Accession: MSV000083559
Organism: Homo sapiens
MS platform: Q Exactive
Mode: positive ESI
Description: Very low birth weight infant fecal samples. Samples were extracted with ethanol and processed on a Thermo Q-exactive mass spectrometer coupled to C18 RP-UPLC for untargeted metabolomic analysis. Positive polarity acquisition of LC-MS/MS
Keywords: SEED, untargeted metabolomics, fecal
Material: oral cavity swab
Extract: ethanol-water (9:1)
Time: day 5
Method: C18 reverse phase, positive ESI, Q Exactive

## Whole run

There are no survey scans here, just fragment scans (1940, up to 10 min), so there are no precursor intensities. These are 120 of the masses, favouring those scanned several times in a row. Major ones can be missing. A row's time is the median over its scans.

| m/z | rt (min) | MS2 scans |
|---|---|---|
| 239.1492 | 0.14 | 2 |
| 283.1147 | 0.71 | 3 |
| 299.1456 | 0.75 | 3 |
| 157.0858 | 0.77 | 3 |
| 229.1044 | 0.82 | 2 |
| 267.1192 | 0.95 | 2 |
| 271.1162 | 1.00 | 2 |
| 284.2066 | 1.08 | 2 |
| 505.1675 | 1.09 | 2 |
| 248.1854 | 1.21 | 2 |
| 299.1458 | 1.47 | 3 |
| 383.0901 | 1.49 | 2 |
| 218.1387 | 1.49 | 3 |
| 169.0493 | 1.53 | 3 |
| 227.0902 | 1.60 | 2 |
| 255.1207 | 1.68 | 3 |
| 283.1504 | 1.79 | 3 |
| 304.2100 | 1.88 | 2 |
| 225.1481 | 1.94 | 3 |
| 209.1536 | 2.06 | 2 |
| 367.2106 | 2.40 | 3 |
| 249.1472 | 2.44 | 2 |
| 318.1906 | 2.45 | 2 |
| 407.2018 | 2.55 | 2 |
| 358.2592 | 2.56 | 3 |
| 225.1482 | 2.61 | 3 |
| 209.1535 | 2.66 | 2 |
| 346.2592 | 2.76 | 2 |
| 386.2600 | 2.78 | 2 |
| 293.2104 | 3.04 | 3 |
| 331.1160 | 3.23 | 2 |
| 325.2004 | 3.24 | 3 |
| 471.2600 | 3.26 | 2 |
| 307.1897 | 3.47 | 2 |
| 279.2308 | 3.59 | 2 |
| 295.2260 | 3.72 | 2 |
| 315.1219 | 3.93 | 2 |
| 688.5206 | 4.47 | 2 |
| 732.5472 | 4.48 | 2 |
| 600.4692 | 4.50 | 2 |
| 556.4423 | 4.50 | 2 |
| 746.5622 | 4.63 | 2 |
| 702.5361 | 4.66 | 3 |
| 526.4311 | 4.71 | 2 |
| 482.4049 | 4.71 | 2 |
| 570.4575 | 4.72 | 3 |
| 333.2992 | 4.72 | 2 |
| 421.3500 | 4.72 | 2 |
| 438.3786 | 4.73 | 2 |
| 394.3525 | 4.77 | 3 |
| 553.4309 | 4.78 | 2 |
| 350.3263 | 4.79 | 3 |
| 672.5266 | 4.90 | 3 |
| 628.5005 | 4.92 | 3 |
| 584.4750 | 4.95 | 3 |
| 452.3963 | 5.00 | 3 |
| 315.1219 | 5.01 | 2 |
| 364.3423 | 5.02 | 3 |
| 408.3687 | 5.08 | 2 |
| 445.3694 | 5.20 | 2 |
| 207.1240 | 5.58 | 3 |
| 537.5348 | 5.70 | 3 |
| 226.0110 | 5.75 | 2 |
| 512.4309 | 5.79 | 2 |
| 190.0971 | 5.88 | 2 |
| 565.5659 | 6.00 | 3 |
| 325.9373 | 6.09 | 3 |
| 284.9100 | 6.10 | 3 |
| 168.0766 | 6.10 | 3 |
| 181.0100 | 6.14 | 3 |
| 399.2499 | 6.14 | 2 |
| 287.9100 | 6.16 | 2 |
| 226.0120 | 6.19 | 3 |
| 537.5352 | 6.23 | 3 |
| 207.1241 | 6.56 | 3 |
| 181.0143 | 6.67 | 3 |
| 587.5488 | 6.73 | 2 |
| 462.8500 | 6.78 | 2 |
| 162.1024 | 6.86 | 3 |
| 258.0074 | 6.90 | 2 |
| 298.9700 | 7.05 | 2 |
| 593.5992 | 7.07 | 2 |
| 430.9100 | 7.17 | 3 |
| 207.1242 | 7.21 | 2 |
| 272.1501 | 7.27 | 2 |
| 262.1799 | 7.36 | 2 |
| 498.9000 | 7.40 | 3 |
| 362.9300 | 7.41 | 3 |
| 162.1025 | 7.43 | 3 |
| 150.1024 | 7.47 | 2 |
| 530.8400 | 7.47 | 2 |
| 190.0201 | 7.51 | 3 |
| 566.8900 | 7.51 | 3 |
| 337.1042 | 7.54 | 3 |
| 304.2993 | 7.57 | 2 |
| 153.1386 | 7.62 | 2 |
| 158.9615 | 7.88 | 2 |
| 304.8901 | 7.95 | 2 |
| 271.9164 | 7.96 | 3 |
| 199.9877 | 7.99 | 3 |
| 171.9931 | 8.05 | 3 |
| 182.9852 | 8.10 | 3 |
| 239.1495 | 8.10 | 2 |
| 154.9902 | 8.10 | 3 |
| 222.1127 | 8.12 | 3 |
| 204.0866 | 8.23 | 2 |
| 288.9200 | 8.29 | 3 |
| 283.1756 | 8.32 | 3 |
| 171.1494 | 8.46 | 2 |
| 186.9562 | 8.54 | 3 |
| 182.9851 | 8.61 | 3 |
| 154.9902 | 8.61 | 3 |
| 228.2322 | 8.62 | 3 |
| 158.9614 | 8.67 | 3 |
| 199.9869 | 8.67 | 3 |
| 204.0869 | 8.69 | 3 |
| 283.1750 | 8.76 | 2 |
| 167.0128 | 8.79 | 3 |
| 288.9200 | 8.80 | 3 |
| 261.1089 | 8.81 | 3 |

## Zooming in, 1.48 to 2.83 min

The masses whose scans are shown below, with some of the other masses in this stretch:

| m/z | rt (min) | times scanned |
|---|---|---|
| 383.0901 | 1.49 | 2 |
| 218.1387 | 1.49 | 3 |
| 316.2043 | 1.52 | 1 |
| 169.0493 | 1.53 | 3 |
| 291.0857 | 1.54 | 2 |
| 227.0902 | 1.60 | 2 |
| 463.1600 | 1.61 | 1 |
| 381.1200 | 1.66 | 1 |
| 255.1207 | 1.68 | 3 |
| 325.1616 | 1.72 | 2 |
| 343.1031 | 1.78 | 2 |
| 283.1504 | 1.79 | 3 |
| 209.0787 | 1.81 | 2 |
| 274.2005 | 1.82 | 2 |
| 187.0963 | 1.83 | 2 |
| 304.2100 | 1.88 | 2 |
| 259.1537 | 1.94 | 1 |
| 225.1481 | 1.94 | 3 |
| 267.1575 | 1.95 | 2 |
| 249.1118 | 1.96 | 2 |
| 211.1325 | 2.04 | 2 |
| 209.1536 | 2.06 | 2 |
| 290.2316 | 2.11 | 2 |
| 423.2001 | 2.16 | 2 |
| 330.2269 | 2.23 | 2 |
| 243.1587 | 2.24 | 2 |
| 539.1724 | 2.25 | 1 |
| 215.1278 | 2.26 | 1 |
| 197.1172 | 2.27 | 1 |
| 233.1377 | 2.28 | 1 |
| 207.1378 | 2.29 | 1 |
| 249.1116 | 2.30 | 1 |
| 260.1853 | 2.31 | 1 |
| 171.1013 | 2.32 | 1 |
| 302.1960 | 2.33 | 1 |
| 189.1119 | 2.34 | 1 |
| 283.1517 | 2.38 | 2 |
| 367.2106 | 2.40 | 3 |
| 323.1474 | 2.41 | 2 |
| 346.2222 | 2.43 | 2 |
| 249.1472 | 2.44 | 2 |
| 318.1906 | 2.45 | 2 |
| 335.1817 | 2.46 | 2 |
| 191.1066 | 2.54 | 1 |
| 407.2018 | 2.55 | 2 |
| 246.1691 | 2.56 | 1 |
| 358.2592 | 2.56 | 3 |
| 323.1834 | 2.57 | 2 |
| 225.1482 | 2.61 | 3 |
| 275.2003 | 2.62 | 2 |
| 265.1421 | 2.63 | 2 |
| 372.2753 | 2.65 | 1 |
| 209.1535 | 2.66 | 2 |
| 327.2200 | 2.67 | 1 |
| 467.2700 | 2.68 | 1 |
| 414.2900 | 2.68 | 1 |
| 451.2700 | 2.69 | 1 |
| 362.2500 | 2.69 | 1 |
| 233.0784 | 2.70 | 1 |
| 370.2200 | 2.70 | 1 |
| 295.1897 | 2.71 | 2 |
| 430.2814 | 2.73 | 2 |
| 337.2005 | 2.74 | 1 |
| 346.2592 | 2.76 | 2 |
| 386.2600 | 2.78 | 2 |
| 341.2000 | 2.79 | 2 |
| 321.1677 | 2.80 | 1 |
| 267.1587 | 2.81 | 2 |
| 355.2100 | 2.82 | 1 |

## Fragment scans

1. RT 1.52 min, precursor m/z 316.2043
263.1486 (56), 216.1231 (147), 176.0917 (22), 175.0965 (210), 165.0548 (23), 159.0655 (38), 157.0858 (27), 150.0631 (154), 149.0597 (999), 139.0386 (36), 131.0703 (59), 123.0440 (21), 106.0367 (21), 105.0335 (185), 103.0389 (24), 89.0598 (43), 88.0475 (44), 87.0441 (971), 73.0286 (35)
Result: By mass alone: 87.0441 C4H7O2+. Formula candidates: C15H30N3O2S+ 0.10.

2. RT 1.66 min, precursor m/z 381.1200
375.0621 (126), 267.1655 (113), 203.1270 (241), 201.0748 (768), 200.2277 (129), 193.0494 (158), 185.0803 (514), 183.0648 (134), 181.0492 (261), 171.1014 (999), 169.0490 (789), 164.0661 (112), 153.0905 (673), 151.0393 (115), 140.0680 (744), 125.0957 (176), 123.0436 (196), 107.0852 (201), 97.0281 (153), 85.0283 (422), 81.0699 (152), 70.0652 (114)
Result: By mass alone: 107.0852 C8H11+, 85.0283 C4H5O2+, 81.0699 C6H9+, 70.0652 C4H8N+.

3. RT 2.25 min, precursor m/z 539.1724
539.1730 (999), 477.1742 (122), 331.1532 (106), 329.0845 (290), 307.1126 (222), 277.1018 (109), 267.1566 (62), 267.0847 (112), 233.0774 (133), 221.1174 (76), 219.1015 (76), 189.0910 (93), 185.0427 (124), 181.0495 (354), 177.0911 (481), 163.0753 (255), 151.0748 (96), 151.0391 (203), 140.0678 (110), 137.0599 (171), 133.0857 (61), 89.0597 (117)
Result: [M+Na]+ of C23H32O13; a weak lead is COc1cc(C=CCO)cc(OC)c1OC1OC(COC(=O)CC(C)(O)CC(=O)O)C(O)C(O)C1O or something close to it.
Annotated peaks:
89.0597 = C4H9O2+
133.0857 = C6H13O3+
137.0599 = C8H9O2+
151.0391 = C8H7O3+
151.0748 = C9H11O2+
163.0753 = C10H11O2+
177.0911 = C11H13O2+
181.0495 = C9H9O4+
185.0427 = C6H10NaO5+
189.0910 = C12H13O2+
219.1015 = C13H15O3+
221.1174 = C13H17O3+
233.0774 = C11H14NaO4+
267.1566 = C13H24NaO4+
277.1018 = C22H13+
477.1742 = C22H30NaO10+ (loss of CH2O3)
539.1730 = C23H32NaO13+ (precursor)
Possible structures for C23H32O13 [M+Na]+ (probability):
COc1cc(C=CCO)cc(OC)c1OC1OC(COC(=O)CC(C)(O)CC(=O)O)C(O)C(O)C1O: 32%
COC(=O)CCc1ccc(OC)cc1OC1OC(COC(=O)CC(C)(O)CC(=O)O)C(O)C(O)C1O: 6%
other: 62%

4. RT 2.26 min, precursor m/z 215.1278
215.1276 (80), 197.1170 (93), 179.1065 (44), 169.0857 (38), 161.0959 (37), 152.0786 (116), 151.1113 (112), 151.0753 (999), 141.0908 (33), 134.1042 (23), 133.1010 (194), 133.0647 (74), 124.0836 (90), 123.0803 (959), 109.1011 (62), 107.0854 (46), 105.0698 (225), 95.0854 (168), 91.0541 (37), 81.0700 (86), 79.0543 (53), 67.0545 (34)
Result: Ion formula C11H19O4+; adduct and structure open.
Annotated peaks:
79.0543 = C6H7+
81.0700 = C6H9+
95.0854 = C7H11+
105.0698 = C8H9+
107.0854 = C8H11+
109.1011 = C8H13+
123.0803 = C8H11O+ (loss of C3H8O3)
133.0647 = C9H9O+
133.1010 = C10H13+
151.0753 = C9H11O2+
151.1113 = C10H15O+ (loss of CH2O2 + H2O)
179.1065 = C11H15O2+ (loss of 2 H2O)
197.1170 = C11H17O3+ (loss of H2O)
215.1276 = C11H19O4+ (precursor)

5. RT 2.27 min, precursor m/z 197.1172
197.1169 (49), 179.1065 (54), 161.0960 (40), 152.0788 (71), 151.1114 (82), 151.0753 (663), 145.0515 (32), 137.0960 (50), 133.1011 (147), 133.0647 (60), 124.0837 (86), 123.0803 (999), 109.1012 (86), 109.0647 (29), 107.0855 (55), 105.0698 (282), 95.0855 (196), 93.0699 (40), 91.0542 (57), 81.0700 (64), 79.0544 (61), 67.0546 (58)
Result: Ion formula C11H17O3+; adduct and structure open.
Annotated peaks:
67.0546 = C5H7+
79.0544 = C6H7+
81.0700 = C6H9+
91.0542 = C7H7+
95.0855 = C7H11+
105.0698 = C8H9+ (loss of C3H8O3)
107.0855 = C8H11+ (loss of C3H6O3)
109.1012 = C8H13+ (loss of C3H4O3)
123.0803 = C8H11O+ (loss of C3H6O2)
133.0647 = C9H9O+
133.1011 = C10H13+ (loss of CH2O2 + H2O)
137.0960 = C9H13O+ (loss of C2H4O2)
151.0753 = C9H11O2+ (loss of C2H6O)
151.1114 = C10H15O+ (loss of CH2O2)
179.1065 = C11H15O2+ (loss of H2O)
197.1169 = C11H17O3+ (precursor)

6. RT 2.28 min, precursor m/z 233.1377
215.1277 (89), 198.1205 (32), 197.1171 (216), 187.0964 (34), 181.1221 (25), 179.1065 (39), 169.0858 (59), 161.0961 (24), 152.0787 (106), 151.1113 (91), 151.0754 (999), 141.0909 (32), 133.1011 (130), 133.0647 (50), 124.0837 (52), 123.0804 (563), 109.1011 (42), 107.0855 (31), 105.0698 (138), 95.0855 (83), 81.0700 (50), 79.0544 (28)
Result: Likely formula C11H20O5 ([M+H]+, ion C11H21O5+).
Annotated peaks:
81.0700 = C6H9+
95.0855 = C7H11+
105.0698 = C8H9+
109.1011 = C8H13+
123.0804 = C8H11O+
133.0647 = C9H9O+
133.1011 = C10H13+
151.0754 = C9H11O2+
151.1113 = C10H15O+
169.0858 = C9H13O3+
197.1171 = C11H17O3+ (loss of 2 H2O)
215.1277 = C11H19O4+ (loss of H2O)

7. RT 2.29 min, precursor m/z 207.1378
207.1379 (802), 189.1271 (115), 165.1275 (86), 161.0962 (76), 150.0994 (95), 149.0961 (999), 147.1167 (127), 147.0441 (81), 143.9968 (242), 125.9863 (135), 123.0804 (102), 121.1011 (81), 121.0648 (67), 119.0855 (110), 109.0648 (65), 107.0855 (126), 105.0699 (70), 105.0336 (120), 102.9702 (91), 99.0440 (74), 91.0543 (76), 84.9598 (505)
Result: Ion formula C13H19O2+; adduct and structure open.
Annotated peaks:
91.0543 = C7H7+
99.0440 = C5H7O2+
105.0336 = C7H5O+
105.0699 = C8H9+
107.0855 = C8H11+
109.0648 = C7H9O+ (loss of C6H10O)
119.0855 = C9H11+ (loss of C4H8O2)
121.0648 = C8H9O+ (loss of C5H10O)
121.1011 = C9H13+ (loss of C4H6O2)
123.0804 = C8H11O+ (loss of C5H8O)
147.1167 = C11H15+ (loss of C2H4O2)
149.0961 = C10H13O+ (loss of C3H6O)
161.0962 = C11H13O+ (loss of C2H6O)
165.1275 = C11H17O+ (loss of C2H2O)
189.1271 = C13H17O+ (loss of H2O)
207.1379 = C13H19O2+ (precursor)

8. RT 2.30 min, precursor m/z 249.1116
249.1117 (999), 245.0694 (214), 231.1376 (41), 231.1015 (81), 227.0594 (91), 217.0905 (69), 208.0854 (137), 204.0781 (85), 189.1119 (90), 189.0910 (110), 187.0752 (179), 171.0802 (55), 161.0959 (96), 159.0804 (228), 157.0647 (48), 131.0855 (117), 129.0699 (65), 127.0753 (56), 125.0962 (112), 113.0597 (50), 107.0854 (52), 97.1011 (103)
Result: Ion formula C14H17O4+; adduct and structure open.
Annotated peaks:
97.1011 = C7H13+
107.0854 = C8H11+
113.0597 = C6H9O2+
125.0962 = C8H13O+
127.0753 = C7H11O2+
129.0699 = C10H9+
131.0855 = C10H11+
157.0647 = C11H9O+ (loss of C3H8O3)
159.0804 = C11H11O+ (loss of C3H6O3)
161.0959 = C11H13O+ (loss of C3H4O3)
171.0802 = C12H11O+ (loss of C2H6O3)
187.0752 = C12H11O2+ (loss of C2H6O2)
189.0910 = C12H13O2+ (loss of C2H4O2)
204.0781 = C12H12O3+•
231.1015 = C14H15O3+ (loss of H2O)
249.1117 = C14H17O4+ (precursor)

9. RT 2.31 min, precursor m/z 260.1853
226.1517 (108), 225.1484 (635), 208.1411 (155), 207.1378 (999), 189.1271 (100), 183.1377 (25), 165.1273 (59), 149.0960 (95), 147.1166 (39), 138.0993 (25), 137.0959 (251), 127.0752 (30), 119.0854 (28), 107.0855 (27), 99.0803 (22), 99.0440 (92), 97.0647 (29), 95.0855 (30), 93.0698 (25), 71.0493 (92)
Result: Likely formula C13H22O4 ([M+NH4]+, ion C13H26NO4+).
Annotated peaks:
71.0493 = C4H7O+
99.0440 = C5H7O2+
137.0959 = C9H13O+
149.0960 = C10H13O+
165.1273 = C11H17O+
189.1271 = C13H17O+
207.1378 = C13H19O2+ (loss of 2 H2O + NH3)
225.1484 = C13H21O3+ (loss of H2O + NH3)

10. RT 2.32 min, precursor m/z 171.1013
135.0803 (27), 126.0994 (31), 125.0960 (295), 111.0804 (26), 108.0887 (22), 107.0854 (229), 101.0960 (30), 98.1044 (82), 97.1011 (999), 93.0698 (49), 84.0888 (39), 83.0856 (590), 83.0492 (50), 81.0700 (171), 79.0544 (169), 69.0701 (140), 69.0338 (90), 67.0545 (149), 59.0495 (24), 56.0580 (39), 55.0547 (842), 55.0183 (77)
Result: Ion formula C9H15O3+; adduct and structure open.
Annotated peaks:
55.0183 = C3H3O+
55.0547 = C4H7+
67.0545 = C5H7+
69.0338 = C4H5O+
69.0701 = C5H9+
79.0544 = C6H7+ (loss of C3H8O3)
81.0700 = C6H9+ (loss of C3H6O3)
83.0492 = C5H7O+ (loss of C4H8O2)
83.0856 = C6H11+ (loss of C3H4O3)
93.0698 = C7H9+ (loss of C2H6O3)
97.1011 = C7H13+ (loss of C2H2O3)
107.0854 = C8H11+ (loss of CH2O2 + H2O)
125.0960 = C8H13O+ (loss of CH2O2)

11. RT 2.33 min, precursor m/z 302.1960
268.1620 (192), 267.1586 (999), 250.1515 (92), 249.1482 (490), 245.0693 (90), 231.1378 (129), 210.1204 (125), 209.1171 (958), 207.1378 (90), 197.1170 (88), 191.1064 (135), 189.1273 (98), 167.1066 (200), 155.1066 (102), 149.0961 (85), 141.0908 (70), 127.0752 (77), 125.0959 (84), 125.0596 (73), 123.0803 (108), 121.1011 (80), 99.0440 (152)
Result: Likely formula C15H24O5 ([M+NH4]+, ion C15H28NO5+).
Annotated peaks:
99.0440 = C5H7O2+
121.1011 = C9H13+
123.0803 = C8H11O+
125.0596 = C7H9O2+
125.0959 = C8H13O+
127.0752 = C7H11O2+
141.0908 = C8H13O2+
149.0961 = C10H13O+
155.1066 = C9H15O2+
167.1066 = C10H15O2+
189.1273 = C13H17O+
191.1064 = C12H15O2+
197.1170 = C11H17O3+
207.1378 = C13H19O2+
209.1171 = C12H17O3+
231.1378 = C15H19O2+
249.1482 = C15H21O3+ (loss of 2 H2O + NH3)
267.1586 = C15H23O4+ (loss of H2O + NH3)

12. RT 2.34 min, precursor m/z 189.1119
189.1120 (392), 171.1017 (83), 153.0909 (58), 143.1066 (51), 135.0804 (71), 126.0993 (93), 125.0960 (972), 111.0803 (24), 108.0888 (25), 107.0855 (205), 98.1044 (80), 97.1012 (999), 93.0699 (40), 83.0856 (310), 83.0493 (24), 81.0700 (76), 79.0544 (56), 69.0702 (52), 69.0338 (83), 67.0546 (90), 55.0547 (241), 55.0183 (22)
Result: Putatively Azelaic acid (C9H16O4, [M+H]+): O=C(O)CCCCCCCC(=O)O.
Annotated peaks:
55.0183 = C3H3O+
55.0547 = C4H7+
67.0546 = C5H7+
69.0338 = C4H5O+
69.0702 = C5H9+
79.0544 = C6H7+
81.0700 = C6H9+
83.0493 = C5H7O+
83.0856 = C6H11+
93.0699 = C7H9+
97.1012 = C7H13+ (loss of C2H4O4)
107.0855 = C8H11+
111.0803 = C7H11O+ (loss of C2H6O3)
125.0960 = C8H13O+ (loss of CH2O2 + H2O)
135.0804 = C9H11O+ (loss of 3 H2O)
143.1066 = C8H15O2+ (loss of CH2O2)
153.0909 = C9H13O2+ (loss of 2 H2O)
171.1017 = C9H15O3+ (loss of H2O)
189.1120 = C9H17O4+ (precursor)

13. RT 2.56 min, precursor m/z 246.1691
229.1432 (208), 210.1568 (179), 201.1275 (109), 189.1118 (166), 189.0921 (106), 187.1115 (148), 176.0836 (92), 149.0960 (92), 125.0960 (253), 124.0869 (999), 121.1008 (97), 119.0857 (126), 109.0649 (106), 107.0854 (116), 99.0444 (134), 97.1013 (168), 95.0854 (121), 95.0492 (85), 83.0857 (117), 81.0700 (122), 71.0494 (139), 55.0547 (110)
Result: Tentative composition C12H24NO4+.
Annotated peaks:
55.0547 = C4H7+
71.0494 = C4H7O+
81.0700 = C6H9+
83.0857 = C6H11+
95.0492 = C6H7O+
95.0854 = C7H11+
97.1013 = C7H13+
99.0444 = C5H7O2+
107.0854 = C8H11+
109.0649 = C7H9O+
119.0857 = C9H11+
121.1008 = C9H13+
125.0960 = C8H13O+
149.0960 = C10H13O+
189.1118 = C9H17O4+ (loss of C3H7N)
229.1432 = C12H21O4+ (loss of NH3)

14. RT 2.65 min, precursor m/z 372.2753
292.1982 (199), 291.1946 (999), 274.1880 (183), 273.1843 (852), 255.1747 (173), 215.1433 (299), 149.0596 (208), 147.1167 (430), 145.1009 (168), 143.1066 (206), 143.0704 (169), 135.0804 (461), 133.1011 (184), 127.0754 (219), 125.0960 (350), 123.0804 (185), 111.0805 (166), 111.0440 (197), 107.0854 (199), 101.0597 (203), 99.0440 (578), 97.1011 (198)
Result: Likely formula C20H34O5 ([M+NH4]+, ion C20H38NO5+). This scan alone may not settle the call.
Annotated peaks:
97.1011 = C7H13+
99.0440 = C5H7O2+
101.0597 = C5H9O2+
107.0854 = C8H11+
111.0440 = C6H7O2+
111.0805 = C7H11O+
123.0804 = C8H11O+
125.0960 = C8H13O+
127.0754 = C7H11O2+
133.1011 = C10H13+
135.0804 = C9H11O+
143.0704 = C7H11O3+
143.1066 = C8H15O2+
145.1009 = C11H13+
147.1167 = C11H15+
149.0596 = C9H9O2+
255.1747 = C18H23O+
273.1843 = C18H25O2+
291.1946 = C18H27O3+

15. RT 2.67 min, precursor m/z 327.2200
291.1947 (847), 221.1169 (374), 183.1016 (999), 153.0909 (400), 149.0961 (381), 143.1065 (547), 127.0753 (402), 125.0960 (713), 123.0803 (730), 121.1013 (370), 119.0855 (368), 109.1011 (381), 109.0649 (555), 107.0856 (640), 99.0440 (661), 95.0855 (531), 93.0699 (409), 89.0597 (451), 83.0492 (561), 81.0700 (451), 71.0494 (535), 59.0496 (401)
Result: By mass alone: 121.1013 C9H13+, 119.0855 C9H11+, 109.1011 C8H13+, 107.0856 C8H11+, 95.0855 C7H11+, 93.0699 C7H9+, 89.0597 C4H9O2+, 81.0700 C6H9+, 59.0496 C3H7O+. Often a marker: 89.0597 (polyethylene glycol unit); isomers are possible.

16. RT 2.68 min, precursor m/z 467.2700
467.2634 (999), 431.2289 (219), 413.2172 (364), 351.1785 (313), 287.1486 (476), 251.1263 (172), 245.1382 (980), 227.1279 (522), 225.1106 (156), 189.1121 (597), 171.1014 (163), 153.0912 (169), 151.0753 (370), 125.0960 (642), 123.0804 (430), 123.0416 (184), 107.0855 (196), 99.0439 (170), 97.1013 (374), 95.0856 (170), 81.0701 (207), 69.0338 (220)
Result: By mass alone: 107.0855 C8H11+, 97.1013 C7H13+, 95.0856 C7H11+, 81.0701 C6H9+.

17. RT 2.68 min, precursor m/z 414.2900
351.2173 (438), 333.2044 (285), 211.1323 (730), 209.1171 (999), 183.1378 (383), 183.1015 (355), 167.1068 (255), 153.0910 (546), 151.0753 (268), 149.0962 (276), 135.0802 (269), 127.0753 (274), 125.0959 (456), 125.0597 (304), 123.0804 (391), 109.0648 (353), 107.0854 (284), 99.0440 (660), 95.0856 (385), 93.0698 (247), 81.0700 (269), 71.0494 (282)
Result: By mass alone: 107.0854 C8H11+, 95.0856 C7H11+, 93.0698 C7H9+, 81.0700 C6H9+.

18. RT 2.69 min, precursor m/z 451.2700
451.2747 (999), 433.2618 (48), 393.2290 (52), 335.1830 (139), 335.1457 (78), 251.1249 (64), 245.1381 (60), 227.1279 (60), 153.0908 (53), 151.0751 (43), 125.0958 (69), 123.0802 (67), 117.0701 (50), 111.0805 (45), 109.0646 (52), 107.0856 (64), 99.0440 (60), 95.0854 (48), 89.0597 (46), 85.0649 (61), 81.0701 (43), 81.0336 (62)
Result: Mass differences fit H2O to 433.2618. By mass alone: 117.0701 C9H9+, 107.0856 C8H11+, 95.0854 C7H11+, 89.0597 C4H9O2+, 81.0701 C6H9+. Often a marker: 89.0597 (polyethylene glycol unit); isomers are possible.

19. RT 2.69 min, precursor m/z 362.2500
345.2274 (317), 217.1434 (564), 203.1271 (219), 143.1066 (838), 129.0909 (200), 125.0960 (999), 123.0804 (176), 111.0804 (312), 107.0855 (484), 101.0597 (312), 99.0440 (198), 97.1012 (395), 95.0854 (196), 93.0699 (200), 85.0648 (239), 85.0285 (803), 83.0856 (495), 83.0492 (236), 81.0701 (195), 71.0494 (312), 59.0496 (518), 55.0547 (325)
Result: By mass alone: 107.0855 C8H11+, 97.1012 C7H13+, 95.0854 C7H11+, 93.0699 C7H9+, 85.0285 C4H5O2+, 83.0856 C6H11+, 81.0701 C6H9+, 59.0496 C3H7O+, 55.0547 C4H7+.

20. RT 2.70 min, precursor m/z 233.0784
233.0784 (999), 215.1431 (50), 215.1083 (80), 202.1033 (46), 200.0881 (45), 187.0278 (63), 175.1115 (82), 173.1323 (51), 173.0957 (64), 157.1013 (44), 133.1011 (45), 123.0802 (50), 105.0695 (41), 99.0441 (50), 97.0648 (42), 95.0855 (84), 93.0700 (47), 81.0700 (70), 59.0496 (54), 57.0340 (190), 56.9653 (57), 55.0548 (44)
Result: Likely formula C11H14O4 ([M+Na]+, ion C11H14NaO4+).
Annotated peaks:
55.0548 = C4H7+
57.0340 = C3H5O+
59.0496 = C3H7O+
81.0700 = C6H9+
93.0700 = C7H9+
95.0855 = C7H11+
97.0648 = C6H9O+
99.0441 = C5H7O2+
105.0695 = C8H9+
123.0802 = C8H11O+
233.0784 = C11H14NaO4+ (precursor)
Possible structures for C11H14O4 [M+Na]+ (probability):
COc1ccc(CCC(=O)O)cc1OC: 8%
CC12C(=O)OC(=O)C1(C)C1CCCC2O1: 3%
other: 89%

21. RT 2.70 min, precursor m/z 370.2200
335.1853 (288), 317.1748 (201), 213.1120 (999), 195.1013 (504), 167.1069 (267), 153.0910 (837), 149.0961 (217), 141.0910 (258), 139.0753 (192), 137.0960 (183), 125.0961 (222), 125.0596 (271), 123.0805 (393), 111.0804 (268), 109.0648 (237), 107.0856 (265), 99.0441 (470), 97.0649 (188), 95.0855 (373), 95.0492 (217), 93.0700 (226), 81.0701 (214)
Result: Formula candidates: C19H32NO6+ 0.57. If C19H32NO6+: assigned product ions: 335.1853 C19H27O5+, 317.1748 C19H25O4+, 213.1120 C11H17O4+, 195.1013 C11H15O3+, 167.1069 C10H15O2+, 153.0910 C9H13O2+, 149.0961 C10H13O+, 141.0910 C8H13O2+, 139.0753 C8H11O2+, 137.0960 C9H13O+, 125.0961 C8H13O+, 125.0596 C7H9O2+, 123.0805 C8H11O+, 111.0804 C7H11O+, 109.0648 C7H9O+, 107.0856 C8H11+, 99.0441 C5H7O2+, 97.0649 C6H9O+, 95.0855 C7H11+, 95.0492 C6H7O+, 93.0700 C7H9+, 81.0701 C6H9+.

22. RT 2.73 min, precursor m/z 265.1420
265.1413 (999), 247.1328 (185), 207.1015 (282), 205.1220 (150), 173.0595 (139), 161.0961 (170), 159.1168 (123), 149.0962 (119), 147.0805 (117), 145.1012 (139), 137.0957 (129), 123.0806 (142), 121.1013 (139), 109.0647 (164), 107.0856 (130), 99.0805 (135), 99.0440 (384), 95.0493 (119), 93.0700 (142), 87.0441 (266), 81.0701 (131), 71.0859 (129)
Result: Ion formula C15H21O4+; adduct and structure open. This scan alone may not settle the call.
Annotated peaks:
71.0859 = C5H11+
81.0701 = C6H9+
87.0441 = C4H7O2+
93.0700 = C7H9+
95.0493 = C6H7O+
99.0440 = C5H7O2+
99.0805 = C6H11O+
107.0856 = C8H11+
109.0647 = C7H9O+
121.1013 = C9H13+
123.0806 = C8H11O+
137.0957 = C9H13O+
145.1012 = C11H13+
147.0805 = C10H11O+
149.0962 = C10H13O+
159.1168 = C12H15+
161.0961 = C11H13O+
205.1220 = C13H17O2+ (loss of C2H4O2)
207.1015 = C12H15O3+ (loss of C3H6O)
247.1328 = C15H19O3+ (loss of H2O)
265.1413 = C15H21O4+ (precursor)

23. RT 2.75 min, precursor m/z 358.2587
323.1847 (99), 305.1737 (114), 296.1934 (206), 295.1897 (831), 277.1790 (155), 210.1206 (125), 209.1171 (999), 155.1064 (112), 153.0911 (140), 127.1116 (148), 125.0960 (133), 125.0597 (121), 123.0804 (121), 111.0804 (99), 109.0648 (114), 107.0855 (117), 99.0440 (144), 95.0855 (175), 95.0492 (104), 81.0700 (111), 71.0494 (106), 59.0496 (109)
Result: Tentative composition C19H36NO5+.
Annotated peaks:
59.0496 = C3H7O+
71.0494 = C4H7O+
81.0700 = C6H9+
95.0492 = C6H7O+
95.0855 = C7H11+
99.0440 = C5H7O2+
107.0855 = C8H11+
109.0648 = C7H9O+
111.0804 = C7H11O+
123.0804 = C8H11O+
125.0597 = C7H9O2+
125.0960 = C8H13O+
127.1116 = C8H15O+
153.0911 = C9H13O2+
155.1064 = C9H15O2+
277.1790 = C17H25O3+
295.1897 = C17H27O4+

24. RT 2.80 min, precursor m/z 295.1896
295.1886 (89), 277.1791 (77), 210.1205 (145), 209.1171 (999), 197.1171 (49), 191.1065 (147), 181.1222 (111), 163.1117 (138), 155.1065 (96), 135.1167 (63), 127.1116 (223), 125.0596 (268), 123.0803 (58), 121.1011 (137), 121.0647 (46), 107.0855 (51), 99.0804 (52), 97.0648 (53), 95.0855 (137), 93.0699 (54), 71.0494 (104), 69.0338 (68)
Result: Likely formula C17H26O4 ([M+H]+, ion C17H27O4+).
Annotated peaks:
69.0338 = C4H5O+
71.0494 = C4H7O+
93.0699 = C7H9+
95.0855 = C7H11+
97.0648 = C6H9O+
99.0804 = C6H11O+
107.0855 = C8H11+
121.0647 = C8H9O+
121.1011 = C9H13+
123.0803 = C8H11O+
125.0596 = C7H9O2+
127.1116 = C8H15O+
135.1167 = C10H15+
155.1065 = C9H15O2+
163.1117 = C11H15O+
181.1222 = C11H17O2+
191.1065 = C12H15O2+
197.1171 = C11H17O3+ (loss of C6H10O)
209.1171 = C12H17O3+ (loss of C5H10O)
277.1791 = C17H25O3+ (loss of H2O)
295.1886 = C17H27O4+ (precursor)

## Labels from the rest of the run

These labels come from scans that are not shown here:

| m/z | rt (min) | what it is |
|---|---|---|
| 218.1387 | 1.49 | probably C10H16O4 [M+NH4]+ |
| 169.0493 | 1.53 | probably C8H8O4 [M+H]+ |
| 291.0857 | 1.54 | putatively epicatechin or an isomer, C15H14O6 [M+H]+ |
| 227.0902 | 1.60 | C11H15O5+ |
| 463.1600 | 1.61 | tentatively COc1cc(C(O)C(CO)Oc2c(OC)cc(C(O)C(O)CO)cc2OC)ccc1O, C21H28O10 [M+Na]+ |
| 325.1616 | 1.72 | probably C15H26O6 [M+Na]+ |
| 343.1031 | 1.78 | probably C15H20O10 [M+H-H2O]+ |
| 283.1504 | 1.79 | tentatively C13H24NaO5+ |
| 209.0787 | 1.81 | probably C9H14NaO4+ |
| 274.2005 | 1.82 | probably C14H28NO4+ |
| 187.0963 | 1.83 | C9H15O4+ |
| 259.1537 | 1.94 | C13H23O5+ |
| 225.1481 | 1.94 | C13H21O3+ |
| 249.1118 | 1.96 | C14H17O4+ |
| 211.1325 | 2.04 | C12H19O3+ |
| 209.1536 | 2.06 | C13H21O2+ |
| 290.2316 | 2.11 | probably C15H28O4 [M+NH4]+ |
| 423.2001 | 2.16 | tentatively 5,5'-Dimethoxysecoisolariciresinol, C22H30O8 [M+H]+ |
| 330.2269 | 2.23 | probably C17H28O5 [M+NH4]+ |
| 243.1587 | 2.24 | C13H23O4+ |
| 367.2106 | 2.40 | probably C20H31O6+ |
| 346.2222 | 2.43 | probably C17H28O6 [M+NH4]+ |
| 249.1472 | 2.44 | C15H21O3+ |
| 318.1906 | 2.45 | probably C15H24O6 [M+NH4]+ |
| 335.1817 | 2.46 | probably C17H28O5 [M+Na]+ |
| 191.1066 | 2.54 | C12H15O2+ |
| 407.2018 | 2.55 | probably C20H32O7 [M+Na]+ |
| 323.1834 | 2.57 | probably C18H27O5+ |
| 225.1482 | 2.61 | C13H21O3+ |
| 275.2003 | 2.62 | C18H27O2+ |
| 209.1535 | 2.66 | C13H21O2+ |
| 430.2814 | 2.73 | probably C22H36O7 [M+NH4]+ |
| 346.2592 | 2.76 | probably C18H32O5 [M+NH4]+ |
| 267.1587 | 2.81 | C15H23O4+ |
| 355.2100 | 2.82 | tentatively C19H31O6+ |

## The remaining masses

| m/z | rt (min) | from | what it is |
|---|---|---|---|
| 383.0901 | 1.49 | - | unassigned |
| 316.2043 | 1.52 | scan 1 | unassigned |
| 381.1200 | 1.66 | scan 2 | unassigned |
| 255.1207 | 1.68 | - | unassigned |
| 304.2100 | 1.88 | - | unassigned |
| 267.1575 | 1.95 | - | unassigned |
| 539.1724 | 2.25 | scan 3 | tentatively COc1cc(C=CCO)cc(OC)c1OC1OC(COC(=O)CC(C)(O)CC(=O)O)C(O)C(O)C1O or an isomer, C23H32O13 [M+Na]+ |
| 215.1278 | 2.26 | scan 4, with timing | probably [M+H-H2O]+ of the molecule that gives 233.1377 (C11H20O5) |
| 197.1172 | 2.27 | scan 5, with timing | probably [M+H-2H2O]+ of the molecule that gives 233.1377 (C11H20O5) |
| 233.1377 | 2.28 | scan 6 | probably C11H20O5 [M+H]+ |
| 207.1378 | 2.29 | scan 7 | C13H19O2+ |
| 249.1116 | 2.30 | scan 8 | C14H17O4+ |
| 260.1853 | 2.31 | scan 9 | probably C13H22O4 [M+NH4]+ |
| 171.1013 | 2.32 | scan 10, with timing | probably [M+H-H2O]+ of the molecule that gives 189.1119 (putatively Azelaic acid) |
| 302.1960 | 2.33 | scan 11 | probably C15H24O5 [M+NH4]+ |
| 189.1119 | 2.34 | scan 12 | putatively Azelaic acid, C9H16O4 [M+H]+ |
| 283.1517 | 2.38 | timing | probably [M+H-H2O]+ of the molecule that gives 318.1906 (C15H24O6) |
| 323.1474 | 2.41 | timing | probably [M+Na]+ of the molecule that gives 318.1906 (C15H24O6) |
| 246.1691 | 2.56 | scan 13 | tentatively C12H24NO4+ |
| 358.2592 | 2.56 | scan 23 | tentatively C19H36NO5+ |
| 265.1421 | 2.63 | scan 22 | probably C15H21O4+ |
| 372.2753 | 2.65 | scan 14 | probably C20H34O5 [M+NH4]+ |
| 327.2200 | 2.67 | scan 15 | unassigned |
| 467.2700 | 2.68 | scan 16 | unassigned |
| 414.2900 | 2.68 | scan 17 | unassigned |
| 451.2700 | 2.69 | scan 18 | unassigned |
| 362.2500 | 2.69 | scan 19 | unassigned |
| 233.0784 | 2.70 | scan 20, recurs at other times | probably C11H14O4 [M+Na]+ (perhaps background, or a peak's tail) |
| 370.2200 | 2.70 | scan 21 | unassigned |
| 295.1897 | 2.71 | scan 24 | probably C17H26O4 [M+H]+ |
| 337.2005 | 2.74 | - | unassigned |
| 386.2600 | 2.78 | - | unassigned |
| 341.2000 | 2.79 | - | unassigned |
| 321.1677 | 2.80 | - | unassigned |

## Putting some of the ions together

- At 2.28 min, 3 masses probably come from one molecule, C11H20O5: 233.1377 [M+H]+, 215.1278 [M+H-H2O]+ and 197.1172 [M+H-2H2O]+.
- At 2.34 min, 2 masses probably come from one molecule, putatively Azelaic acid (C9H16O4): 189.1119 [M+H]+ and 171.1013 [M+H-H2O]+.
- At 2.45 min, 3 masses probably come from one molecule, C15H24O6: 318.1906 [M+NH4]+, 323.1474 [M+Na]+ and 283.1517 [M+H-H2O]+.